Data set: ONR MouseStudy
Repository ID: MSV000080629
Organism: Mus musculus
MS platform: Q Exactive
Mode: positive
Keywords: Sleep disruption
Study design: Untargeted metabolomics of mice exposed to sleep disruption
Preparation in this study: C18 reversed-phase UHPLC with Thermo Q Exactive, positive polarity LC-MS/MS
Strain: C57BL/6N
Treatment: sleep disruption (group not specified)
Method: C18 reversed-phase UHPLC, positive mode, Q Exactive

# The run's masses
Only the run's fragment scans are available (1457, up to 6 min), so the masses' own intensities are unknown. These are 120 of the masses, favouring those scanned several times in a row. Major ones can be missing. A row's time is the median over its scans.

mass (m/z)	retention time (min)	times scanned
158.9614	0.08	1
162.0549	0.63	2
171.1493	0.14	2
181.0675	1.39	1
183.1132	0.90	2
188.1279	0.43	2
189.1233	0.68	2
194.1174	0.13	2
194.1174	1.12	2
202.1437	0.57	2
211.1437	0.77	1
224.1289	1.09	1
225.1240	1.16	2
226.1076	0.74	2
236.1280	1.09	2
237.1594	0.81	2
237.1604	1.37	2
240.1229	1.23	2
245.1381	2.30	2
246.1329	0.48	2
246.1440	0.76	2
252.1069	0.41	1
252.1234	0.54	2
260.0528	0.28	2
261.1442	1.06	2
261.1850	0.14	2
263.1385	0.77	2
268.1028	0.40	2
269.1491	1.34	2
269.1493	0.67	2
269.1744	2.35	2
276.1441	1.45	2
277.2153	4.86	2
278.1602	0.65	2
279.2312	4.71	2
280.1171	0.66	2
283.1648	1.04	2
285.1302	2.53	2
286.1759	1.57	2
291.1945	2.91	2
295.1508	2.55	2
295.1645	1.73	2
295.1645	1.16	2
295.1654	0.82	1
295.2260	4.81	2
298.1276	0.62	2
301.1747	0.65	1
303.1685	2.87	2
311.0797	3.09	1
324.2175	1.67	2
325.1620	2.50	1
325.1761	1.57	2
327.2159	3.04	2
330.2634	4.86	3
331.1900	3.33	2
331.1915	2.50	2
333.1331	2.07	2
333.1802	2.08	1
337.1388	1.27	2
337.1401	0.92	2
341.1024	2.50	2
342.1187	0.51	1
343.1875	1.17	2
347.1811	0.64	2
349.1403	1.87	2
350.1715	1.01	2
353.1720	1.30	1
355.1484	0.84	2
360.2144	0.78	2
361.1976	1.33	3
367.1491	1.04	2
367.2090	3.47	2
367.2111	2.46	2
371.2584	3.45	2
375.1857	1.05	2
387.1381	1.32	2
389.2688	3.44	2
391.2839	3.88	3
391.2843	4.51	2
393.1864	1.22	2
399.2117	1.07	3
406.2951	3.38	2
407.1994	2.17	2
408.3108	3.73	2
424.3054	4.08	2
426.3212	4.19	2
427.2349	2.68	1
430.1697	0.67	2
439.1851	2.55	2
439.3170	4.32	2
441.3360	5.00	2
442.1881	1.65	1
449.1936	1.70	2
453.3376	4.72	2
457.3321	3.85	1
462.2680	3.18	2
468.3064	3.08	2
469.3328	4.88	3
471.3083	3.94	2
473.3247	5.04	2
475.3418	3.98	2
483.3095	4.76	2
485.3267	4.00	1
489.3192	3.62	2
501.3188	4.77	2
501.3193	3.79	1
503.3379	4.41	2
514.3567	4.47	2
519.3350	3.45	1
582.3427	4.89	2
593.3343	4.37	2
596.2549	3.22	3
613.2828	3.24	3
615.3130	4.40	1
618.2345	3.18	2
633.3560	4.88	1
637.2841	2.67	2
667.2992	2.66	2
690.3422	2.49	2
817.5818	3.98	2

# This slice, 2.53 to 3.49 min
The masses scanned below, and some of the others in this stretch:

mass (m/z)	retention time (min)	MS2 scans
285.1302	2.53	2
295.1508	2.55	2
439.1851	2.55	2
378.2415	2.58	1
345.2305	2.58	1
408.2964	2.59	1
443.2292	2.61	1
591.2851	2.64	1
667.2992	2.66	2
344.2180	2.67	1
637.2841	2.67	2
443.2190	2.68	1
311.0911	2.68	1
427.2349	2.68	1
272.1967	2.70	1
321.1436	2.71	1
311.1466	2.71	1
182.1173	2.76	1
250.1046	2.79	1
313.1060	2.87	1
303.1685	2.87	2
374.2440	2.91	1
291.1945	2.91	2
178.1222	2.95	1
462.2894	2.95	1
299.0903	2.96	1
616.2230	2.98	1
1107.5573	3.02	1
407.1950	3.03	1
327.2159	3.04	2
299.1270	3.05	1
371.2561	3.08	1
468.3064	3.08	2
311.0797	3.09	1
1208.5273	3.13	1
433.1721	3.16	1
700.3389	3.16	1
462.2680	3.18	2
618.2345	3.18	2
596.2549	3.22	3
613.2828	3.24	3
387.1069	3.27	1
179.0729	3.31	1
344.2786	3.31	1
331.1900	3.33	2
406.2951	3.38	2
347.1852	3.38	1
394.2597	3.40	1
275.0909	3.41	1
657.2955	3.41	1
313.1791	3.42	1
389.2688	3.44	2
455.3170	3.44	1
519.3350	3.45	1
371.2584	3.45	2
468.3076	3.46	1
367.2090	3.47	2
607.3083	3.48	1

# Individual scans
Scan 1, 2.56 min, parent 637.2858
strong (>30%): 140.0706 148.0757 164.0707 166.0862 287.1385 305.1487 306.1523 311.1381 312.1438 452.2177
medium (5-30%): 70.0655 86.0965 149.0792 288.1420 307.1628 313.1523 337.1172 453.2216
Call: Tentative composition C33H41N4O9+.
Peak formulas, by exact mass:
  m/z 452.2177 C25H30N3O5+ (loss of C8H11NO4)
  m/z 337.1172 C19H17N2O4+
  m/z 311.1381 C18H19N2O3+
  m/z 305.1487 C16H21N2O4+
  m/z 287.1385 C16H19N2O3+
  m/z 166.0862 C9H12NO2+
  m/z 164.0707 C9H10NO2+
  m/z 148.0757 C9H10NO+
  m/z 140.0706 C7H10NO2+
  m/z 86.0965 C5H12N+
  m/z 70.0655 C4H8N+

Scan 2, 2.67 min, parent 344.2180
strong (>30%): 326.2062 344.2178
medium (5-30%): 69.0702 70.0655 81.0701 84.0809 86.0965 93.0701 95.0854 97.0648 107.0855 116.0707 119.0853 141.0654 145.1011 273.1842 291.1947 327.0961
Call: Neutral losses: H2O to 326.2062. Candidate ion formulas, none certain: C16H30N3O5+ 0.87. The first would be C16H29N3O5 as [M+H]+. Assuming C16H30N3O5+: peaks explained: 326.2062 C16H28N3O4+, 145.1011 C11H13+, 141.0654 C6H9N2O2+, 119.0853 C9H11+, 116.0707 C5H10NO2+, 107.0855 C8H11+, 97.0648 C6H9O+, 95.0854 C7H11+, 93.0701 C7H9+, 86.0965 C5H12N+, 84.0809 C5H10N+, 81.0701 C6H9+, 70.0655 C4H8N+, 69.0702 C5H9+. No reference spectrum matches.

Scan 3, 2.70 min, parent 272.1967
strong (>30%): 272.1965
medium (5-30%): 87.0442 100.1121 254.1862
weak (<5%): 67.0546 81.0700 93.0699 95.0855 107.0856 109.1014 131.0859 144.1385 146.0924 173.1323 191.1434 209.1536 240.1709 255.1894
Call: Tentative composition C13H26N3O3+.
Peak formulas, by exact mass:
  m/z 272.1965 precursor
  m/z 254.1862 C13H24N3O2+ (loss of H2O)
  m/z 240.1709 C12H22N3O2+ (loss of CH4O)
  m/z 146.0924 C5H12N3O2+ (loss of C8H14O)
  m/z 144.1385 C8H18NO+ (loss of C5H8N2O2)
  m/z 131.0859 C10H11+
  m/z 109.1014 C8H13+ (loss of C5H13N3O3)
  m/z 107.0856 C8H11+ (loss of C5H15N3O3)
  m/z 100.1121 C6H14N+ (loss of C7H12N2O3)
  m/z 95.0855 C7H11+ (loss of C6H15N3O3)
  m/z 93.0699 C7H9+ (loss of C6H17N3O3)
  m/z 87.0442 C4H7O2+ (loss of C9H19N3O)
  m/z 81.0700 C6H9+ (loss of C7H17N3O3)
  m/z 67.0546 C5H7+

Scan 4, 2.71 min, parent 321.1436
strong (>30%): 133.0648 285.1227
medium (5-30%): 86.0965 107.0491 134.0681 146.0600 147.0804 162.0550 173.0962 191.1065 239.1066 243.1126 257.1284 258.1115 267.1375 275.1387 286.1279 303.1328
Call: Tentative composition C16H21N2O5+.
Peak formulas, by exact mass:
  m/z 303.1328 C16H19N2O4+ (loss of H2O)
  m/z 285.1227 C16H17N2O3+ (loss of 2 H2O)
  m/z 275.1387 C15H19N2O3+ (loss of CH2O2)
  m/z 258.1115 C15H16NO3+ (loss of CH5NO2)
  m/z 257.1284 C15H17N2O2+ (loss of CH2O2 + H2O)
  m/z 243.1126 C14H15N2O2+ (loss of C2H6O3)
  m/z 191.1065 C12H15O2+ (loss of C4H6N2O3)
  m/z 173.0962 C12H13O+ (loss of C4H8N2O4)
  m/z 162.0550 C9H8NO2+ (loss of C7H13NO3)
  m/z 147.0804 C10H11O+ (loss of C6H10N2O4)
  m/z 146.0600 C9H8NO+ (loss of C7H13NO4)
  m/z 133.0648 C9H9O+ (loss of C7H12N2O4)
  m/z 107.0491 C7H7O+
  m/z 86.0965 C5H12N+

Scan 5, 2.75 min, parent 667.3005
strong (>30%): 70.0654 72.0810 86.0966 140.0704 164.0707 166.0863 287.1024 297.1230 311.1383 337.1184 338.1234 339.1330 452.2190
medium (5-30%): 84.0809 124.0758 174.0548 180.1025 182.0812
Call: Likely formula C34H42N4O10 ([M+H]+, ion C34H43N4O10+). A better scan would help confirm this.
Peak formulas, by exact mass:
  m/z 339.1330 C19H19N2O4+
  m/z 337.1184 C19H17N2O4+
  m/z 311.1383 C18H19N2O3+
  m/z 297.1230 C17H17N2O3+
  m/z 287.1024 C15H15N2O4+
  m/z 182.0812 C9H12NO3+
  m/z 180.1025 C10H14NO2+
  m/z 174.0548 C10H8NO2+
  m/z 166.0863 C9H12NO2+
  m/z 164.0707 C9H10NO2+
  m/z 140.0704 C7H10NO2+
  m/z 124.0758 C7H10NO+
  m/z 86.0966 C5H12N+
  m/z 84.0809 C5H10N+
  m/z 72.0810 C4H10N+
  m/z 70.0654 C4H8N+
Ranked candidates for C34H42N4O10 [M+H]+:
  0.07 Cc1c(C=O)[nH]c(Cc2[nH]c3c(c2C)C(=O)C(C(=O)O)C3c2[nH]c(CC3NC(=O)C(C(O)CO)C3C)c(C)c2CCC(=O)O)c1CCO (in silico)
  0.03 COC(=O)C1C(=O)C2=C(C)C(CC3NC(=O)C(C)=C3CCO)=NC2C1c1[nH]c(CC2NC(=O)C(C(O)CO)=C2C)c(C)c1CCC(=O)O
  0.90 other

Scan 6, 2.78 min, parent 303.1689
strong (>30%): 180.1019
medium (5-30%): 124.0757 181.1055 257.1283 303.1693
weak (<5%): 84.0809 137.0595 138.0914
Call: Tentative composition C17H23N2O3+.
Peak formulas, by exact mass:
  m/z 303.1693 precursor
  m/z 257.1283 C15H17N2O2+ (loss of C2H6O)
  m/z 180.1019 C10H14NO2+ (loss of C7H9NO)
  m/z 137.0595 C8H9O2+ (loss of C9H14N2O)
  m/z 124.0757 C7H10NO+ (loss of C10H13NO2)

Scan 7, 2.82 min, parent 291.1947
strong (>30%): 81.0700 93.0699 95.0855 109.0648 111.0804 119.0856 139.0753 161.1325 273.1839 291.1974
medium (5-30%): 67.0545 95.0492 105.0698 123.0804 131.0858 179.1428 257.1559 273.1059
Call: Formula only (level 4): ion C18H27O3+; adduct uncertain.
Peak formulas, by exact mass:
  m/z 291.1974 precursor
  m/z 273.1839 C18H25O2+ (loss of H2O)
  m/z 179.1428 C12H19O+ (loss of C6H8O2)
  m/z 161.1325 C12H17+ (loss of C6H10O3)
  m/z 139.0753 C8H11O2+ (loss of C10H16O)
  m/z 131.0858 C10H11+ (loss of C8H16O3)
  m/z 123.0804 C8H11O+ (loss of C10H16O2)
  m/z 119.0856 C9H11+ (loss of C9H16O3)
  m/z 111.0804 C7H11O+ (loss of C11H16O2)
  m/z 109.0648 C7H9O+ (loss of C11H18O2)
  m/z 105.0698 C8H9+ (loss of C10H18O3)
  m/z 95.0855 C7H11+ (loss of C11H16O3)
  m/z 95.0492 C6H7O+ (loss of C12H20O2)
  m/z 93.0699 C7H9+ (loss of C11H18O3)
  m/z 81.0700 C6H9+
  m/z 67.0545 C5H7+

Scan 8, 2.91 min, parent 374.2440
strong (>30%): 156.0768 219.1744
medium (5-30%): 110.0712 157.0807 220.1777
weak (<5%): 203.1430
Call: Likely formula C21H31N3O3 ([M+H]+, ion C21H32N3O3+).
Peak formulas, by exact mass:
  m/z 219.1744 C15H23O+ (loss of C6H9N3O2)
  m/z 156.0768 C6H10N3O2+
  m/z 110.0712 C5H8N3+
Ranked candidates for C21H31N3O3 [M+H]+:
  0.20 CC(C)(C)c1cc(CNC(Cc2cnc[nH]2)C(=O)O)cc(C(C)(C)C)c1O (in silico)
  0.80 other

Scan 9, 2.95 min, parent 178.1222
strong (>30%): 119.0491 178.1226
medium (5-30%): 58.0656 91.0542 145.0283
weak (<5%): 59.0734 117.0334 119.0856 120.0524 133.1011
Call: The ion is C11H16NO+.
Peak formulas, by exact mass:
  m/z 178.1226 precursor
  m/z 119.0856 C9H11+ (loss of C2H5NO)
  m/z 119.0491 C8H7O+ (loss of C3H9N)
  m/z 91.0542 C7H7+ (loss of C4H9NO)
  m/z 58.0656 C3H8N+ (loss of C8H8O)
Ranked candidates for C11H16NO [M]+:
  0.16 (2-formylphenyl)methyl-trimethylazanium, C[N+](C)(C)Cc1ccccc1C=O
  0.09 trimethyl(phenacyl)azanium, C[N+](C)(C)CC(=O)c1ccccc1
  0.06 (3-formylphenyl)methyl-trimethylazanium, C[N+](C)(C)Cc1cccc(C=O)c1
  0.69 other

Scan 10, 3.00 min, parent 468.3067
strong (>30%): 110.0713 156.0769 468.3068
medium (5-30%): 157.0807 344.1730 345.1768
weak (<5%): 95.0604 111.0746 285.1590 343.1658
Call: Likely formula C24H41N3O6 ([M+H]+, ion C24H42N3O6+).
Peak formulas, by exact mass:
  m/z 468.3068 precursor
  m/z 156.0769 C6H10N3O2+
  m/z 110.0713 C5H8N3+

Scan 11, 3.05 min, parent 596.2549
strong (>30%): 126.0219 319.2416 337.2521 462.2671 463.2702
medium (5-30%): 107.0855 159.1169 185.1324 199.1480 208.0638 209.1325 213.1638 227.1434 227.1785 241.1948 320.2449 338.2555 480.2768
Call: [M+H]+ of C26H45NO10S2; a weak lead is 3-Sulfocholyltaurine, CC(CCC(=O)NCCS(=O)(=O)O)C1CCC2C3C(O)CC4CC(OS(=O)(=O)O)CCC4(C)C3CC(O)C12C or something close to it. Class: Steroids and steroid derivatives.
Peak formulas, by exact mass:
  m/z 462.2671 C22H40NO9+ (loss of C4H6OS2)
  m/z 337.2521 C24H33O+
  m/z 319.2416 C24H31+
  m/z 241.1948 C18H25+
  m/z 227.1785 C17H23+
  m/z 227.1434 C16H19O+
  m/z 213.1638 C16H21+
  m/z 209.1325 C16H17+
  m/z 208.0638 C7H14NO4S+
  m/z 199.1480 C15H19+
  m/z 185.1324 C14H17+
  m/z 159.1169 C12H15+
  m/z 126.0219 C2H8NO3S+
  m/z 107.0855 C8H11+
Ranked candidates for C26H45NO10S2 [M+H]+:
  0.40 3-Sulfocholyltaurine, CC(CCC(=O)NCCS(=O)(=O)O)C1CCC2C3C(O)CC4CC(OS(=O)(=O)O)CCC4(C)C3CC(O)C12C
  0.13 CC(CCC(=O)NCCS(=O)(=O)O)C1CCC2C3C(OS(=O)(=O)O)CC4CC(O)CCC4(C)C3CC(O)C12C
  0.06 CC(CCC(=O)NCCS(=O)(=O)O)C1CCC2C3C(OS(=O)(=O)O)C(O)C4CC(O)CCC4(C)C3CCC12C
  0.41 other

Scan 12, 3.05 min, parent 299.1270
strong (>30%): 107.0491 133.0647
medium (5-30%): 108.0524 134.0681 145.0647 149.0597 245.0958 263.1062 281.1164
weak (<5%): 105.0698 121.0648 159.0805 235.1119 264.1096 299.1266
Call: Neutral formula C18H18O4 ([M+H]+); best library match Enterolactone, SMILES O=C1OCC(Cc2cccc(O)c2)C1Cc1cccc(O)c1. (Lignans, neolignans and related compounds > Furanoid lignans).
Peak formulas, by exact mass:
  m/z 299.1266 precursor
  m/z 281.1164 C18H17O3+ (loss of H2O)
  m/z 263.1062 C18H15O2+ (loss of 2 H2O)
  m/z 245.0958 C18H13O+ (loss of 3 H2O)
  m/z 235.1119 C17H15O+ (loss of CH2O2 + H2O)
  m/z 159.0805 C11H11O+ (loss of C7H8O3)
  m/z 149.0597 C9H9O2+ (loss of C9H10O2)
  m/z 145.0647 C10H9O+ (loss of C8H10O3)
  m/z 133.0647 C9H9O+ (loss of C9H10O3)
  m/z 121.0648 C8H9O+ (loss of C10H10O3)
  m/z 107.0491 C7H7O+ (*Cc1cccc(O)c1)
  m/z 105.0698 C8H9+ (loss of C10H10O4)

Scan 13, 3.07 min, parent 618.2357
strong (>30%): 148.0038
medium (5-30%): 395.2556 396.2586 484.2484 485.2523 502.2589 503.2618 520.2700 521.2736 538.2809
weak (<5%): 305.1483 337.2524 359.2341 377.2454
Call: Appears at about the same time as scan 11, and the two masses fit one molecule, C26H45NO10S2, as [M+H]+ there and [M+Na]+ here. [M+Na]+ of C26H45NO10S2; a weak lead is 3-Sulfocholyltaurine, CC(CCC(=O)NCCS(=O)(=O)O)C1CCC2C3C(O)CC4CC(OS(=O)(=O)O)CCC4(C)C3CC(O)C12C or something close to it. Class: Steroids and steroid derivatives.
Peak formulas, by exact mass:
  m/z 538.2809 C26H45NNaO7S+ (loss of SO3)
  m/z 520.2700 C26H43NNaO6S+ (loss of H2O4S)
Ranked candidates for C26H45NO10S2 [M+Na]+:
  0.14 3-Sulfocholyltaurine, CC(CCC(=O)NCCS(=O)(=O)O)C1CCC2C3C(O)CC4CC(OS(=O)(=O)O)CCC4(C)C3CC(O)C12C
  0.09 CC(CCC(=O)NCCS(=O)(=O)O)C1CCC2C3C(OS(=O)(=O)O)CC4CC(O)CCC4(C)C3CC(O)C12C
  0.07 CC(CCC(=O)NCCS(=O)(=O)O)C1CCC2C3C(OS(=O)(=O)O)C(O)C4CC(O)CCC4(C)C3CCC12C
  0.70 other

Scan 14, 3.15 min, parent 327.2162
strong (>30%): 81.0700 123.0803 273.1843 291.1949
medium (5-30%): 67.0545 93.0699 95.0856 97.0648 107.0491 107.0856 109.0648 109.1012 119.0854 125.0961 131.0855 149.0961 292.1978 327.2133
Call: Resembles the [M+H-H2O]+ spectrum of FA 18:2;O3 (m/z 311.2217); the precursor differs by +O. 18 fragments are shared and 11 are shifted. That gives C18H31O5+. The scaffold is a hypothesis.
Peak formulas, by exact mass:
  m/z 327.2133 precursor
  m/z 291.1949 C18H27O3+ (loss of 2 H2O)
  m/z 273.1843 C18H25O2+ (loss of 3 H2O)
  m/z 149.0961 C10H13O+ (loss of C8H18O4)
  m/z 131.0855 C10H11+
  m/z 125.0961 C8H13O+
  m/z 123.0803 C8H11O+
  m/z 119.0854 C9H11+
  m/z 109.1012 C8H13+
  m/z 109.0648 C7H9O+
  m/z 107.0856 C8H11+
  m/z 107.0491 C7H7O+
  m/z 97.0648 C6H9O+
  m/z 95.0856 C7H11+
  m/z 93.0699 C7H9+
  m/z 81.0700 C6H9+
  m/z 67.0545 C5H7+

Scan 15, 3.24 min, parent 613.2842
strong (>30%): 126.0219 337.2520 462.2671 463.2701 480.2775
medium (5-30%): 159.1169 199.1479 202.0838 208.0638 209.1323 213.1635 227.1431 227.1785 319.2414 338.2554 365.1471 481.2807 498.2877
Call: Comes out with scan 11, and together they fit one molecule, C26H45NO10S2, as [M+H]+ there and [M+NH4]+ here. [M+NH4]+ of C26H45NO10S2; a weak lead is 3-Sulfocholyltaurine, CC(CCC(=O)NCCS(=O)(=O)O)C1CCC2C3C(O)CC4CC(OS(=O)(=O)O)CCC4(C)C3CC(O)C12C or something close to it. Class: Steroids and steroid derivatives.
Peak formulas, by exact mass:
  m/z 480.2775 C22H42NO10+ (loss of C4H7NS2)
  m/z 462.2671 C22H40NO9+ (loss of C4H9NOS2)
  m/z 365.1471 C16H29O5S2+
  m/z 227.1785 C17H23+
  m/z 227.1431 C16H19O+
  m/z 213.1635 C16H21+
  m/z 208.0638 C7H14NO4S+
  m/z 199.1479 C15H19+
  m/z 159.1169 C12H15+
  m/z 126.0219 C2H8NO3S+
Ranked candidates for C26H45NO10S2 [M+NH4]+:
  0.28 3-Sulfocholyltaurine, CC(CCC(=O)NCCS(=O)(=O)O)C1CCC2C3C(O)CC4CC(OS(=O)(=O)O)CCC4(C)C3CC(O)C12C
  0.14 CC(CCC(=O)NCCS(=O)(=O)O)C1CCC2C3C(OS(=O)(=O)O)CC4CC(O)CCC4(C)C3CC(O)C12C
  0.03 CC(CCC(=O)NCCS(=O)(=O)O)C1CCC2C3C(O)CC4CC(O)CCC4(C)C3CC(OS(=O)(=O)O)C12C (in silico)
  0.55 other

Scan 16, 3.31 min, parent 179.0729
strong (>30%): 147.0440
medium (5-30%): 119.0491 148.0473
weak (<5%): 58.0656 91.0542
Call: Likely formula C10H10O3 ([M+H]+, ion C10H11O3+).
Peak formulas, by exact mass:
  m/z 147.0440 C9H7O2+ (loss of CH4O)
  m/z 119.0491 C8H7O+ (loss of C2H4O2)
  m/z 91.0542 C7H7+ (loss of C3H4O3)
Ranked candidates for C10H10O3 [M+H]+:
  0.24 Methyl 4-hydroxycinnamate, COC(=O)C=Cc1ccc(O)cc1
  0.76 other

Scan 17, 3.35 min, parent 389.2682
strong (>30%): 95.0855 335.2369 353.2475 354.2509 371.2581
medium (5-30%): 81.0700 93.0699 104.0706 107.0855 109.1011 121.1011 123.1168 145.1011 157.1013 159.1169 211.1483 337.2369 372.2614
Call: The ion is C24H37O4+. Class: Steroids and steroid derivatives.
Peak formulas, by exact mass:
  m/z 371.2581 C24H35O3+ (loss of H2O)
  m/z 353.2475 C24H33O2+ (loss of 2 H2O)
  m/z 337.2369 C20H33O4+ (loss of C4H4)
  m/z 335.2369 C24H31O+ (loss of 3 H2O)
  m/z 211.1483 C16H19+ (loss of C8H18O4)
  m/z 159.1169 C12H15+
  m/z 157.1013 C12H13+
  m/z 145.1011 C11H13+
  m/z 123.1168 C9H15+
  m/z 109.1011 C8H13+
  m/z 107.0855 C8H11+
  m/z 95.0855 C7H11+
  m/z 93.0699 C7H9+
  m/z 81.0700 C6H9+

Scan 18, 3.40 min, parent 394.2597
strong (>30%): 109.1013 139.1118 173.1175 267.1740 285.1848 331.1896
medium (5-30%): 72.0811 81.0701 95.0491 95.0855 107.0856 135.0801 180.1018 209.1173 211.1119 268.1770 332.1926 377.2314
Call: The ion is C22H36NO5+.
Peak formulas, by exact mass:
  m/z 377.2314 C22H33O5+ (loss of NH3)
  m/z 331.1896 C20H27O4+
  m/z 285.1848 C19H25O2+
  m/z 267.1740 C19H23O+
  m/z 211.1119 C15H15O+
  m/z 209.1173 C12H17O3+ (loss of C10H19NO2)
  m/z 180.1018 C10H14NO2+
  m/z 173.1175 C9H17O3+
  m/z 139.1118 C9H15O+
  m/z 135.0801 C9H11O+
  m/z 109.1013 C8H13+
  m/z 107.0856 C8H11+
  m/z 95.0855 C7H11+
  m/z 95.0491 C6H7O+
  m/z 81.0701 C6H9+

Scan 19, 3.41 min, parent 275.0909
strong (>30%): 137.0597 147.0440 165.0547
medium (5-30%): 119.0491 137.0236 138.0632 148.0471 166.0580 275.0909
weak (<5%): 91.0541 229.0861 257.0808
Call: Likely formula C15H14O5 ([M+H]+, ion C15H15O5+). Class: Stilbenes.
Peak formulas, by exact mass:
  m/z 275.0909 precursor
  m/z 229.0861 C14H13O3+ (loss of CH2O2)
  m/z 165.0547 C9H9O3+ (loss of C6H6O2)
  m/z 147.0440 C9H7O2+ (loss of C6H8O3)
  m/z 137.0597 C8H9O2+ (loss of C7H6O3)
  m/z 137.0236 C7H5O3+ (loss of C8H10O2)
  m/z 119.0491 C8H7O+ (loss of C7H8O4)
Ranked candidates for C15H14O5 [M+H]+:
  0.18 1,2-bis(3,4-dihydroxyphenyl)propan-1-one, CC(C(=O)c1ccc(O)c(O)c1)c1ccc(O)c(O)c1
  0.82 other

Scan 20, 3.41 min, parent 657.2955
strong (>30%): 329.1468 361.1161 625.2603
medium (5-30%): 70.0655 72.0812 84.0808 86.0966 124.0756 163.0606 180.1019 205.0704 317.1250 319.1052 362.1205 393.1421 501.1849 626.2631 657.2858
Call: Low-mass fragments fit 86.0966 C5H12N+, 84.0808 C5H10N+, 72.0812 C4H10N+, 70.0655 C4H8N+. Commonly read as 86.0966 (leucine or isoleucine immonium), 84.0808 (lysine or pipecolate immonium), 70.0655 (proline immonium), though other structures fit. No confident formula. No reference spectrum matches.

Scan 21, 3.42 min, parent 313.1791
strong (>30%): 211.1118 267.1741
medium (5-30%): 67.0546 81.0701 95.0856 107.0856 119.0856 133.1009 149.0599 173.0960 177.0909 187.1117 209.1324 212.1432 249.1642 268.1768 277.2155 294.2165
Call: The ion is C20H25O3+.
Peak formulas, by exact mass:
  m/z 267.1741 C19H23O+ (loss of CH2O2)
  m/z 249.1642 C19H21+ (loss of CH2O2 + H2O)
  m/z 211.1118 C15H15O+ (loss of C5H10O2)
  m/z 209.1324 C16H17+ (loss of C4H8O3)
  m/z 187.1117 C13H15O+ (loss of C7H10O2)
  m/z 177.0909 C11H13O2+ (loss of C9H12O)
  m/z 173.0960 C12H13O+ (loss of C8H12O2)
  m/z 149.0599 C9H9O2+ (loss of C11H16O)
  m/z 119.0856 C9H11+ (loss of C11H14O3)
  m/z 107.0856 C8H11+
  m/z 95.0856 C7H11+
  m/z 81.0701 C6H9+
  m/z 67.0546 C5H7+

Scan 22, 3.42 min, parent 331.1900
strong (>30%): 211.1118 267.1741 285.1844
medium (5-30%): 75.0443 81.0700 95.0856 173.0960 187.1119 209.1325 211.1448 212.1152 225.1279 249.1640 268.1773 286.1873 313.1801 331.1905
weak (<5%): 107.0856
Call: The ion is C20H27O4+.
Peak formulas, by exact mass:
  m/z 331.1905 precursor
  m/z 313.1801 C20H25O3+ (loss of H2O)
  m/z 285.1844 C19H25O2+ (loss of CH2O2)
  m/z 267.1741 C19H23O+ (loss of CH2O2 + H2O)
  m/z 249.1640 C19H21+
  m/z 225.1279 C16H17O+ (loss of C4H10O3)
  m/z 211.1118 C15H15O+ (loss of C5H12O3)
  m/z 209.1325 C16H17+ (loss of C4H10O4)
  m/z 187.1119 C13H15O+ (loss of C7H12O3)
  m/z 173.0960 C12H13O+ (loss of C8H14O3)
  m/z 107.0856 C8H11+
  m/z 95.0856 C7H11+
  m/z 81.0700 C6H9+
  m/z 75.0443 C3H7O2+

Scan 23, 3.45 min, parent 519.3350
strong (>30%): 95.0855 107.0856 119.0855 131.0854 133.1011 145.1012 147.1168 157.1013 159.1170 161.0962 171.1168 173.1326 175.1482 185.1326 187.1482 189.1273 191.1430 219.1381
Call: Likely formula C30H46O7 ([M+H]+, ion C30H47O7+).
Peak formulas, by exact mass:
  m/z 219.1381 C14H19O2+
  m/z 191.1430 C13H19O+
  m/z 189.1273 C13H17O+
  m/z 187.1482 C14H19+
  m/z 185.1326 C14H17+
  m/z 175.1482 C13H19+
  m/z 173.1326 C13H17+
  m/z 171.1168 C13H15+
  m/z 161.0962 C11H13O+
  m/z 159.1170 C12H15+
  m/z 157.1013 C12H13+
  m/z 147.1168 C11H15+
  m/z 145.1012 C11H13+
  m/z 131.0854 C10H11+
  m/z 119.0855 C9H11+
  m/z 107.0856 C8H11+
  m/z 95.0855 C7H11+

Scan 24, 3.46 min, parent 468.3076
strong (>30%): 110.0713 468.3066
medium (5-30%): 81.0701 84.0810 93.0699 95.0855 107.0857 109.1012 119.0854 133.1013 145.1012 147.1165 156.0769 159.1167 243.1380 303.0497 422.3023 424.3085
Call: Tentative composition C24H42N3O6+. A better scan would help confirm this.
Peak formulas, by exact mass:
  m/z 468.3066 precursor
  m/z 422.3023 C23H40N3O4+ (loss of CH2O2)
  m/z 243.1380 C16H19O2+
  m/z 159.1167 C12H15+
  m/z 156.0769 C6H10N3O2+
  m/z 147.1165 C11H15+
  m/z 145.1012 C11H13+
  m/z 119.0854 C9H11+
  m/z 110.0713 C5H8N3+
  m/z 109.1012 C8H13+
  m/z 107.0857 C8H11+
  m/z 95.0855 C7H11+
  m/z 93.0699 C7H9+
  m/z 84.0810 C5H10N+
  m/z 81.0701 C6H9+

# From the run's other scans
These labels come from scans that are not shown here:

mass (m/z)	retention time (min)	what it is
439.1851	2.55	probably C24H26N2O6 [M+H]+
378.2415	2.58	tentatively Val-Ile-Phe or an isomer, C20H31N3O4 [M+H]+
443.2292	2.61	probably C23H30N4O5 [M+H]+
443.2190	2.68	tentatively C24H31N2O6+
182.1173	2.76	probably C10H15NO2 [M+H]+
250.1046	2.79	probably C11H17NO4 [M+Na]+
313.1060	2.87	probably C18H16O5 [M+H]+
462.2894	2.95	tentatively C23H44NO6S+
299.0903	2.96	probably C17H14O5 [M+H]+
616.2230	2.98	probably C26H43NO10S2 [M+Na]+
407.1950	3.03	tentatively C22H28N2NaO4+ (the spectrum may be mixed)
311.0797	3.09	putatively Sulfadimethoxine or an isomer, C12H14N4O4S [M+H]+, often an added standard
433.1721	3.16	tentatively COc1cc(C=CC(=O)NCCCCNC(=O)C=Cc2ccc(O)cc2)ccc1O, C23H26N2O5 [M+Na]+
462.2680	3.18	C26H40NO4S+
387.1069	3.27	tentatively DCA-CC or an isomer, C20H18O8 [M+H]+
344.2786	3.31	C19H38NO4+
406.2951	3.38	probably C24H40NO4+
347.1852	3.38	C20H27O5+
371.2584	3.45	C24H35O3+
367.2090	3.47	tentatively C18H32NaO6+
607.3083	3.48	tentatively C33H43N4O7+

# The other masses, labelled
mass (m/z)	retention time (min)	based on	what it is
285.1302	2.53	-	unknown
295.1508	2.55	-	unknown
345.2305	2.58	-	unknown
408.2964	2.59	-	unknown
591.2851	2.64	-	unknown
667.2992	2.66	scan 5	probably C34H42N4O10 [M+H]+
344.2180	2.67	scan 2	unknown
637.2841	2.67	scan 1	tentatively C33H41N4O9+
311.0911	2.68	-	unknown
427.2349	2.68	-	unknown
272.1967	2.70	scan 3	tentatively C13H26N3O3+
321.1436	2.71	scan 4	tentatively C16H21N2O5+
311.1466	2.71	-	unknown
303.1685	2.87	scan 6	tentatively C17H23N2O3+
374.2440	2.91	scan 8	probably C21H31N3O3 [M+H]+
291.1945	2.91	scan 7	C18H27O3+
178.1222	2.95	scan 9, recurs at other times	C11H16NO+ (perhaps background, or a peak's tail)
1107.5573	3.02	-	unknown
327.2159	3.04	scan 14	C18H31O5+
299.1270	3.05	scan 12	putatively Enterolactone, C18H18O4 [M+H]+
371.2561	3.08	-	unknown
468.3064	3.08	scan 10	probably C24H41N3O6 [M+H]+
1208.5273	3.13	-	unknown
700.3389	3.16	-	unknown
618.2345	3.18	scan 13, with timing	probably [M+Na]+ of the molecule that gives 596.2549 (tentatively 3-Sulfocholyltaurine or an isomer)
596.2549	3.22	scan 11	tentatively 3-Sulfocholyltaurine or an isomer, C26H45NO10S2 [M+H]+
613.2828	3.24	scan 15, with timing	probably [M+NH4]+ of the molecule that gives 596.2549 (tentatively 3-Sulfocholyltaurine or an isomer)
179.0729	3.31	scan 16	probably C10H10O3 [M+H]+
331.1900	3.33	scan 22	C20H27O4+
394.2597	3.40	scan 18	C22H36NO5+
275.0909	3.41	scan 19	probably C15H14O5 [M+H]+
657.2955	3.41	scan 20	unknown
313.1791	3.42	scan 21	C20H25O3+
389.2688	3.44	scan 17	C24H37O4+
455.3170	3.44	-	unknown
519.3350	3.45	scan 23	probably C30H46O7 [M+H]+
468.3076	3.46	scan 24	tentatively C24H42N3O6+

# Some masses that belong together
- At 3.22 min, 3 masses probably come from one molecule, tentatively 3-Sulfocholyltaurine or an isomer (C26H45NO10S2): 596.2549 [M+H]+, 618.2345 [M+Na]+ and 613.2828 [M+NH4]+.